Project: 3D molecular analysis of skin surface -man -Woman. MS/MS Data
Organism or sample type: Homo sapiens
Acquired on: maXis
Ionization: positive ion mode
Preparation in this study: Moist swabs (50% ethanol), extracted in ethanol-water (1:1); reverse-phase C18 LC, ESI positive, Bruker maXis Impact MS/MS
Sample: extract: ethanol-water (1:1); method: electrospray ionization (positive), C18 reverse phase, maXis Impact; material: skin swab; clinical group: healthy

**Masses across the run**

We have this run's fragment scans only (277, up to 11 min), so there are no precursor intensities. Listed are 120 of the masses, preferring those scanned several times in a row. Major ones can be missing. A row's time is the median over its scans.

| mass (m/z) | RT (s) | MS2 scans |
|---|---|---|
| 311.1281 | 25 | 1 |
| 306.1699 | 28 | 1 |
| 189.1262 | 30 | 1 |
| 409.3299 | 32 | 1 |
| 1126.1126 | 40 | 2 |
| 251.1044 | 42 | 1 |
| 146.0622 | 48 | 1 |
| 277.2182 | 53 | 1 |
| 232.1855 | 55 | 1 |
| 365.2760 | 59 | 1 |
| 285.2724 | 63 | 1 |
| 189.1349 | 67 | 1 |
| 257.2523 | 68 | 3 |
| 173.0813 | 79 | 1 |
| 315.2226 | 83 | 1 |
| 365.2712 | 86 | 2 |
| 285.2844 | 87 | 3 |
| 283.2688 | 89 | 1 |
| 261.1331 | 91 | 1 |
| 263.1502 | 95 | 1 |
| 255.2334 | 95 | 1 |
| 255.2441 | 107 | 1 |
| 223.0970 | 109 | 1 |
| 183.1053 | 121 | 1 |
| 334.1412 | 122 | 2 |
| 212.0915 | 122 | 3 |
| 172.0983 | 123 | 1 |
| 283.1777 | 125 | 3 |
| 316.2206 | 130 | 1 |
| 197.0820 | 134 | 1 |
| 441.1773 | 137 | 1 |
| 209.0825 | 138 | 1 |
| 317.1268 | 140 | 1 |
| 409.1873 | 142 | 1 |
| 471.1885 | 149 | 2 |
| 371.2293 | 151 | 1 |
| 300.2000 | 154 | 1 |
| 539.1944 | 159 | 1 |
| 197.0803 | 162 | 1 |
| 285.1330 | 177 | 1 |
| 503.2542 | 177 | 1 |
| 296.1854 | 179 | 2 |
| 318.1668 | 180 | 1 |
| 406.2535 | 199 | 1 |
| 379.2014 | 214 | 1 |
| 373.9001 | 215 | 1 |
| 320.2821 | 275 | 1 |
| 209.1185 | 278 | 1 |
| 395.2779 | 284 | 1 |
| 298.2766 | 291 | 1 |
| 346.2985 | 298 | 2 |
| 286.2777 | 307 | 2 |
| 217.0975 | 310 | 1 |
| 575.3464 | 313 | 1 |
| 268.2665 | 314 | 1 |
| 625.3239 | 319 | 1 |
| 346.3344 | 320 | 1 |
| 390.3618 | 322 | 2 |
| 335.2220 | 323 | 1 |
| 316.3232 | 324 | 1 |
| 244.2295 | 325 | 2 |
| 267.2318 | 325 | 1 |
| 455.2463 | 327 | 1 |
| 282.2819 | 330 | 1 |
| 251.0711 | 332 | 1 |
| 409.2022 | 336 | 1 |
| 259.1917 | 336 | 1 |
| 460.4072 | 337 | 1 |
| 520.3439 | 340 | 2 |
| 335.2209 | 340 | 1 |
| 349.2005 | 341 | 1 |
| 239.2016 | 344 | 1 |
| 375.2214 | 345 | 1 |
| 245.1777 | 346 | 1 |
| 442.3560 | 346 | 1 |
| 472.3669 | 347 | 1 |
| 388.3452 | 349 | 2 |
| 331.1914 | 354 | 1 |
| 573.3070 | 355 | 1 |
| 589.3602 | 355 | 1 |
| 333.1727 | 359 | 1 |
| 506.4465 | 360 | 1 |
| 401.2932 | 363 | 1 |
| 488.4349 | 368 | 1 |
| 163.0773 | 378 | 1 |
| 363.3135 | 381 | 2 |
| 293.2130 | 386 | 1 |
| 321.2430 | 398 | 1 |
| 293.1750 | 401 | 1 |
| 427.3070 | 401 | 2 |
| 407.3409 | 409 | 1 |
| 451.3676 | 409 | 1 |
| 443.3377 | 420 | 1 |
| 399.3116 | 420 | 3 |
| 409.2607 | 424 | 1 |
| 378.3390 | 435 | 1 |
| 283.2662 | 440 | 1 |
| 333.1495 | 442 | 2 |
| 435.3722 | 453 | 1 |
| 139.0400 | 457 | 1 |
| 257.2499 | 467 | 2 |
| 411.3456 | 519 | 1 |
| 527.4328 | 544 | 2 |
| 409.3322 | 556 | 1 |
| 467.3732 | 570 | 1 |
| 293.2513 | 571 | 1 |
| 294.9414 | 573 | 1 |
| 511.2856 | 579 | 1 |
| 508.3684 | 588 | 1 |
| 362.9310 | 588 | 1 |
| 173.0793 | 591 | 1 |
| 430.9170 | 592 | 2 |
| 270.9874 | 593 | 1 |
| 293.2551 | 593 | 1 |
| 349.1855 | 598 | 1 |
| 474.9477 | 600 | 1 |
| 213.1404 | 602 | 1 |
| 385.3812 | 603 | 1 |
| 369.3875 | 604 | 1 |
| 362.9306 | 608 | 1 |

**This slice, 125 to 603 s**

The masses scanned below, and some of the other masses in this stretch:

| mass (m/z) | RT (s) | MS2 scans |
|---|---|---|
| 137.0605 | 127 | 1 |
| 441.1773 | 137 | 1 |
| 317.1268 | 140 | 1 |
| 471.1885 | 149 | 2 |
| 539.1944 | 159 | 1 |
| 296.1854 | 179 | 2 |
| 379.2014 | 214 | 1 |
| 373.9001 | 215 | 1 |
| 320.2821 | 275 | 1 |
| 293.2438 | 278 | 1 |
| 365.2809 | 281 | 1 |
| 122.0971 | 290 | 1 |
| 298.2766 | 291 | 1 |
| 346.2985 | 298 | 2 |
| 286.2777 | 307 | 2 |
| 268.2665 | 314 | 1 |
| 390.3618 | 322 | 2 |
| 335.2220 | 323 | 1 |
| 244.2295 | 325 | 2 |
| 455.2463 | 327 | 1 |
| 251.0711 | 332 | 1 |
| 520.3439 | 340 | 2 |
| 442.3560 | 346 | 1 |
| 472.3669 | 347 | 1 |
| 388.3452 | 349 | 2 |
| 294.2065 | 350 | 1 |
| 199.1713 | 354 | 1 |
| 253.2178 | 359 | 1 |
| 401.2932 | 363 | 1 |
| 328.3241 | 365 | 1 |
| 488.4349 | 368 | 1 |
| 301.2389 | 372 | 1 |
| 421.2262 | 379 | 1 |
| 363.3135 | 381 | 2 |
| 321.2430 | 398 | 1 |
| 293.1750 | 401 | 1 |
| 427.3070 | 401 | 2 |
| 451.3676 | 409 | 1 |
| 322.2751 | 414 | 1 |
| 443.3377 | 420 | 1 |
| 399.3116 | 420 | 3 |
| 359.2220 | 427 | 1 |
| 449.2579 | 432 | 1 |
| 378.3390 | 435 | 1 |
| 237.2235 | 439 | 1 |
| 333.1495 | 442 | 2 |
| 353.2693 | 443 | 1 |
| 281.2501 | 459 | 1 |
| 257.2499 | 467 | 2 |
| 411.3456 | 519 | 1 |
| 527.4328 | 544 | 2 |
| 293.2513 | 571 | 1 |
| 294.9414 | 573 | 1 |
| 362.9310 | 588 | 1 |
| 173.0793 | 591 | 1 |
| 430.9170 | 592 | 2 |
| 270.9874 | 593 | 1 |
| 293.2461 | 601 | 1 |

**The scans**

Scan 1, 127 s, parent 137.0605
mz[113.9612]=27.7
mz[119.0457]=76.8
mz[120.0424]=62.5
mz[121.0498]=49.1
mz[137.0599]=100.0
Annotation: Best ion formula, uncertain: C8H9O2+. Some main peaks are unassigned, so the spectrum may be mixed.

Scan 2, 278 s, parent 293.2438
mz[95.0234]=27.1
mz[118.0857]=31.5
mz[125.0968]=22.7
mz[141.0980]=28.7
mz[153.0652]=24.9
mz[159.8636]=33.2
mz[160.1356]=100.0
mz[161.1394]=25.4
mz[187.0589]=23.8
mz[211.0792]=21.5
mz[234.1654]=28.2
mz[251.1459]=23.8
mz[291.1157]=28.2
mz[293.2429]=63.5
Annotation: Composition C14H33N2O4+; not identified further. Some main peaks are unassigned, so the spectrum may be mixed.

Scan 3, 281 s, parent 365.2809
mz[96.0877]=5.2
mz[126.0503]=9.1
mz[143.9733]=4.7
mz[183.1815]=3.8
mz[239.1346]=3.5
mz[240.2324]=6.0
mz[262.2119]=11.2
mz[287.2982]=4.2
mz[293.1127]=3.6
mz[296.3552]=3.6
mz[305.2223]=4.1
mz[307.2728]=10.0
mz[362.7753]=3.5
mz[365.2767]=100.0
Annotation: Best ion formula, uncertain: C19H38N2NaO3+. This scan alone may not settle the call.

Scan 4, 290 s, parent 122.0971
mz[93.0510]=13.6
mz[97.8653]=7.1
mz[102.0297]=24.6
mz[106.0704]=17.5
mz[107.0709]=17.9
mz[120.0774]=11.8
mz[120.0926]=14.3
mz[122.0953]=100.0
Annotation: Best ion formula, uncertain: C8H12N+.

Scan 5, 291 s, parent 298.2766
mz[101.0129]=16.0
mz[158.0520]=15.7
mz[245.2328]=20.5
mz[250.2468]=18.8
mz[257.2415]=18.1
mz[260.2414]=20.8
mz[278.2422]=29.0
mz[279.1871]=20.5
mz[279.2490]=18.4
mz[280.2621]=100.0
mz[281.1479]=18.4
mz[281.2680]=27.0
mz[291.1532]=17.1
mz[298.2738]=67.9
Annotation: Best ion formula, uncertain: C18H36NO2+. Some main peaks are unassigned, so the spectrum may be mixed.

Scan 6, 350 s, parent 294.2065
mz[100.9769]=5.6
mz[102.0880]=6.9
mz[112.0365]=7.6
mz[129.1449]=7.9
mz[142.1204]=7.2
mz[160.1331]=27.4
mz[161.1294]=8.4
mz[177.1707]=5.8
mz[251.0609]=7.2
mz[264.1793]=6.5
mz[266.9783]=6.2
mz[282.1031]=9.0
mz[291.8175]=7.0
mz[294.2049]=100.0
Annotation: Best ion formula, uncertain: C17H28NO3+.

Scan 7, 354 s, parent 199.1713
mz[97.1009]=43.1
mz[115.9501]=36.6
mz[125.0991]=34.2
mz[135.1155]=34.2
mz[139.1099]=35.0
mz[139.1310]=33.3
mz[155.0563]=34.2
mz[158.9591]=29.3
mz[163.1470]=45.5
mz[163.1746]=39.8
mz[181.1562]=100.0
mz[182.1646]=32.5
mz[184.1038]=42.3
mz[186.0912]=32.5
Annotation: Best ion formula, uncertain: C12H23O2+. This scan alone may not settle the call. Some main peaks are unassigned, so the spectrum may be mixed.

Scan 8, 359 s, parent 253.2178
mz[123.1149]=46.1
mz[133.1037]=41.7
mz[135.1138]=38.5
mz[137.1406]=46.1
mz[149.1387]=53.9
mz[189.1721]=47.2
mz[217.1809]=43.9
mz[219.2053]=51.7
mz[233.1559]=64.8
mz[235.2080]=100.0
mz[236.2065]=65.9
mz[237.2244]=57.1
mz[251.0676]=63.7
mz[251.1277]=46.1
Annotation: Best ion formula, uncertain: C16H29O2+. This scan alone may not settle the call. Some main peaks are unassigned, so the spectrum may be mixed.

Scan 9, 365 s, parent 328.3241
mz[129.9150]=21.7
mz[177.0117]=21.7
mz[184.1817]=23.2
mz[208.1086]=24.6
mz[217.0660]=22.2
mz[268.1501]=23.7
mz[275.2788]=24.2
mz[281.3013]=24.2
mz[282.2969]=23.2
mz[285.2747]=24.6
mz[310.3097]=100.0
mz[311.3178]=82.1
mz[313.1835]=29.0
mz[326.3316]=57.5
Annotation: Best ion formula, uncertain: C20H42NO2+. Some main peaks are unassigned, so the spectrum may be mixed.

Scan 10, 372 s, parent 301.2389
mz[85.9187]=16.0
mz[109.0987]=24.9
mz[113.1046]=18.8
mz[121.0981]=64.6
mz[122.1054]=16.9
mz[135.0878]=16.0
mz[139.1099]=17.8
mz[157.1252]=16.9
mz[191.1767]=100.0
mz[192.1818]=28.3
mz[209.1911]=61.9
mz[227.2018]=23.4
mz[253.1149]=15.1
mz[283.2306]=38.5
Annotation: Best ion formula, uncertain: C17H33O4+. This scan alone may not settle the call. Some main peaks are unassigned, so the spectrum may be mixed.

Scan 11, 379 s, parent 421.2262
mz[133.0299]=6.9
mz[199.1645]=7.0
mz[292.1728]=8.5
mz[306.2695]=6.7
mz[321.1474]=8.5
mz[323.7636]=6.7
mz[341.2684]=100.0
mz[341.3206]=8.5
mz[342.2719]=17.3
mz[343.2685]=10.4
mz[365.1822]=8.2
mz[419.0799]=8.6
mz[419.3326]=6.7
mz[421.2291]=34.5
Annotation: Ion C18H38NaO7S+, likely [M+Na]+ of C18H38O7S; structure open. This scan alone may not settle the call. Estimated probability 0.70.
Chance of each structure for C18H38O7S [M+Na]+:
2-[2-(2-dodecoxyethoxy)ethoxy]ethyl hydrogen sulfate, CCCCCCCCCCCCOCCOCCOCCOS(=O)(=O)O: 0.33
none of these: 0.67
Fragment ions:
133.0299 C8H5O2+
341.2684 C18H38NaO4+ (SO3 lost)

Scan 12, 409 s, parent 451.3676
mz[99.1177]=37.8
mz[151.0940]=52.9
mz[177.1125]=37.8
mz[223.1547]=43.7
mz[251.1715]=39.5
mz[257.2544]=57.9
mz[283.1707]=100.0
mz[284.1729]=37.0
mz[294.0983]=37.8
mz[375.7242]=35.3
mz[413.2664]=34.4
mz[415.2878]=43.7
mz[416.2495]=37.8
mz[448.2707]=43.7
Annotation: Best ion formula, uncertain: C24H51O7+. This scan alone may not settle the call. Some main peaks are unassigned, so the spectrum may be mixed.

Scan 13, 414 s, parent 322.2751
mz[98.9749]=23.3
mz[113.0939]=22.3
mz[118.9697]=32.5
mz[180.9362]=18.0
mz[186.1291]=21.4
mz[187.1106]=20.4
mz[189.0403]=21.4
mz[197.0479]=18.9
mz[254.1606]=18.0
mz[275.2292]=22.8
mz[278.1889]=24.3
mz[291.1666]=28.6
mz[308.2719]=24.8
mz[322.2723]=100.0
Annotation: Best ion formula, uncertain: C18H37NNaO2+. Another ion of the same compound would help confirm this. Some main peaks are unassigned, so the spectrum may be mixed.

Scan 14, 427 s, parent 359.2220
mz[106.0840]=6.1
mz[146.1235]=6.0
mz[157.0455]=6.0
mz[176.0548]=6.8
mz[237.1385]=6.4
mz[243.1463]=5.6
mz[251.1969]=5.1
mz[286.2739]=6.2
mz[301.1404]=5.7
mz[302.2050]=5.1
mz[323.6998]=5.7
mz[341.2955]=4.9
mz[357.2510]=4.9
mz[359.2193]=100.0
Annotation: Best ion formula, uncertain: C20H32NaO4+. Another ion of the same compound would help confirm this.

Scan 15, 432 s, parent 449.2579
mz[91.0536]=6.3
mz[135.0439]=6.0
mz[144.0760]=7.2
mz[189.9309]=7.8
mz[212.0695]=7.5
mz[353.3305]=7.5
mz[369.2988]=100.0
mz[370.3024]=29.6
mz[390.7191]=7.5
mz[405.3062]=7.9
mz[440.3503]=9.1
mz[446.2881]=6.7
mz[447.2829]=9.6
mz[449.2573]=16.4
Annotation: Likely 2-[2-(2-tetradecoxyethoxy)ethoxy]ethyl hydrogen sulfate, CCCCCCCCCCCCCCOCCOCCOCCOS(=O)(=O)O or a close isomer (C20H42O7S, [M+Na]+). This scan alone may not settle the call. Estimated probability 0.73.
Fragment ions:
91.0536 C7H7+
135.0439 C8H7O2+
369.2988 C20H42NaO4+ (SO3 lost)
449.2573 C20H42NaO7S+ precursor

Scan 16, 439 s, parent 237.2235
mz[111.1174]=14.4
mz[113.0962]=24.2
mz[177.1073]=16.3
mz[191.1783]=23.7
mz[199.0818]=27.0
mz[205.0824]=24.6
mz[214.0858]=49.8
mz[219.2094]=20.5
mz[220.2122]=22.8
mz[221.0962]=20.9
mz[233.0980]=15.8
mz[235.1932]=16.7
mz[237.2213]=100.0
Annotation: Best ion formula, uncertain: C16H29O+. This scan alone may not settle the call. Some main peaks are unassigned, so the spectrum may be mixed.

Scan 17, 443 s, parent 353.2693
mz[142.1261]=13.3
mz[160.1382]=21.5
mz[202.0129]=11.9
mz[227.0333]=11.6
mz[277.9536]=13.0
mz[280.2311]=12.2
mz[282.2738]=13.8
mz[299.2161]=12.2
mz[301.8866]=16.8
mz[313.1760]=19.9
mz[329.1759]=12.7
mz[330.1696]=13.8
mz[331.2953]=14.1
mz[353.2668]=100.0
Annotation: Best ion formula, uncertain: C19H38NaO4+. Another ion of the same compound would help confirm this. Some main peaks are unassigned, so the spectrum may be mixed.

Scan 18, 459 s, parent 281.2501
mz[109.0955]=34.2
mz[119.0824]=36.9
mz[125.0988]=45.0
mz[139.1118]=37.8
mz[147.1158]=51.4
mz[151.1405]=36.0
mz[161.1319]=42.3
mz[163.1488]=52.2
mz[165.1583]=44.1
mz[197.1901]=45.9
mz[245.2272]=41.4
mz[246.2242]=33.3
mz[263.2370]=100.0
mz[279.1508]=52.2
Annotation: Best ion formula, uncertain: C18H33O2+.

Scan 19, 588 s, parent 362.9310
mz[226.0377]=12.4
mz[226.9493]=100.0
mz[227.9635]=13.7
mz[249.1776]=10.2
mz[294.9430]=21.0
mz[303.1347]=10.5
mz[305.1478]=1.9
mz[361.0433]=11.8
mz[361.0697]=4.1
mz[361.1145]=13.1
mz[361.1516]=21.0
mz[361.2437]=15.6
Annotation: Reads as inorganic or metal-containing ion. This scan alone may not settle the call. Estimated probability 0.77.

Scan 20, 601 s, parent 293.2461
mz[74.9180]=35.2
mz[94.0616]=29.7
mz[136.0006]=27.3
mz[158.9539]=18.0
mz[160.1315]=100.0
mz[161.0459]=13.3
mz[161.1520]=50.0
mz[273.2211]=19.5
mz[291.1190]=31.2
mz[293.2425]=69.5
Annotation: Best ion formula, uncertain: C14H33N2O4+. This scan alone may not settle the call. Some main peaks are unassigned, so the spectrum may be mixed.

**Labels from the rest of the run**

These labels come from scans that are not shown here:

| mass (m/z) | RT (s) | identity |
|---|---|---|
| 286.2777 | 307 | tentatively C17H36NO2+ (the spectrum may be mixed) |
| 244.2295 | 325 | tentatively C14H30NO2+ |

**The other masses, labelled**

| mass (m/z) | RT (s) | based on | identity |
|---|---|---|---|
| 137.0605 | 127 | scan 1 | tentatively C8H9O2+ (the spectrum may be mixed) |
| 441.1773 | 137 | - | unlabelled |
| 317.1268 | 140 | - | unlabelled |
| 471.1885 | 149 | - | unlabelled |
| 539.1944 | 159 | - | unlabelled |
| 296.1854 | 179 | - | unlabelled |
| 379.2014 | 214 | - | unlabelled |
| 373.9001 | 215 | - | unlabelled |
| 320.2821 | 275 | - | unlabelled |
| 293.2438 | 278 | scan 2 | probably C14H33N2O4+ (the spectrum may be mixed) |
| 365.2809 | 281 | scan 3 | tentatively C19H38N2NaO3+ |
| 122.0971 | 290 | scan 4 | tentatively C8H12N+ |
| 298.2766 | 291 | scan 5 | tentatively C18H36NO2+ (the spectrum may be mixed) |
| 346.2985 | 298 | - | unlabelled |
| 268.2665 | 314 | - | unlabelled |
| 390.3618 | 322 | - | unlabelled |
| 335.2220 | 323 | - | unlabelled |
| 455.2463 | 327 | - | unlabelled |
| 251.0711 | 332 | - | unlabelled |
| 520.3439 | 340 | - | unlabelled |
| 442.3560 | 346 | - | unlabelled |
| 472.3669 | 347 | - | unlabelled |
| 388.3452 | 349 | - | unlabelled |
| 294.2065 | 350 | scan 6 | tentatively C17H28NO3+ |
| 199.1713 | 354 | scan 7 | tentatively C12H23O2+ (the spectrum may be mixed) |
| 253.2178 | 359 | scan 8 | tentatively C16H29O2+ (the spectrum may be mixed) |
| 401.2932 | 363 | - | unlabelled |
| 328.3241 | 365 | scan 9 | tentatively C20H42NO2+ (the spectrum may be mixed) |
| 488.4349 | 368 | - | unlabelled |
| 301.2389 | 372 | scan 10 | tentatively C17H33O4+ (the spectrum may be mixed) |
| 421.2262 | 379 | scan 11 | probably C18H38O7S [M+Na]+ |
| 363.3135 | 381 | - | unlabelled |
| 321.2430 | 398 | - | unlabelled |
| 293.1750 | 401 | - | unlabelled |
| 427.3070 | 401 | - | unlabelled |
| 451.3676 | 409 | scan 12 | tentatively C24H51O7+ (the spectrum may be mixed) |
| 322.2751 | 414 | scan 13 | tentatively C18H37NNaO2+ (the spectrum may be mixed) |
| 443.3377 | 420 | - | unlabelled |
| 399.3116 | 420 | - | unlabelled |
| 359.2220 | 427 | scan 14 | tentatively C20H32NaO4+ |
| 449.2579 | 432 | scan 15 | likely 2-[2-(2-tetradecoxyethoxy)ethoxy]ethyl hydrogen sulfate or an isomer, C20H42O7S [M+Na]+, usually a lab contaminant |
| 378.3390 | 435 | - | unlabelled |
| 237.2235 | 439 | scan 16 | tentatively C16H29O+ (the spectrum may be mixed) |
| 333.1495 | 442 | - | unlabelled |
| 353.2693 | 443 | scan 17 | tentatively C19H38NaO4+ (the spectrum may be mixed) |
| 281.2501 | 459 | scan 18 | tentatively C18H33O2+ |
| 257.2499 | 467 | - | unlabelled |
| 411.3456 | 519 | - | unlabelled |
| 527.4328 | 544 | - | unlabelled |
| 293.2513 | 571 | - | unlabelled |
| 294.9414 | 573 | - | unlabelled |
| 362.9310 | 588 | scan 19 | probably an inorganic or metal-containing ion |
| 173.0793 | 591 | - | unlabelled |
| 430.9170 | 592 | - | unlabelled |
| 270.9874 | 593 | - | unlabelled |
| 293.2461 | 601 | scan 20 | tentatively C14H33N2O4+ (the spectrum may be mixed) |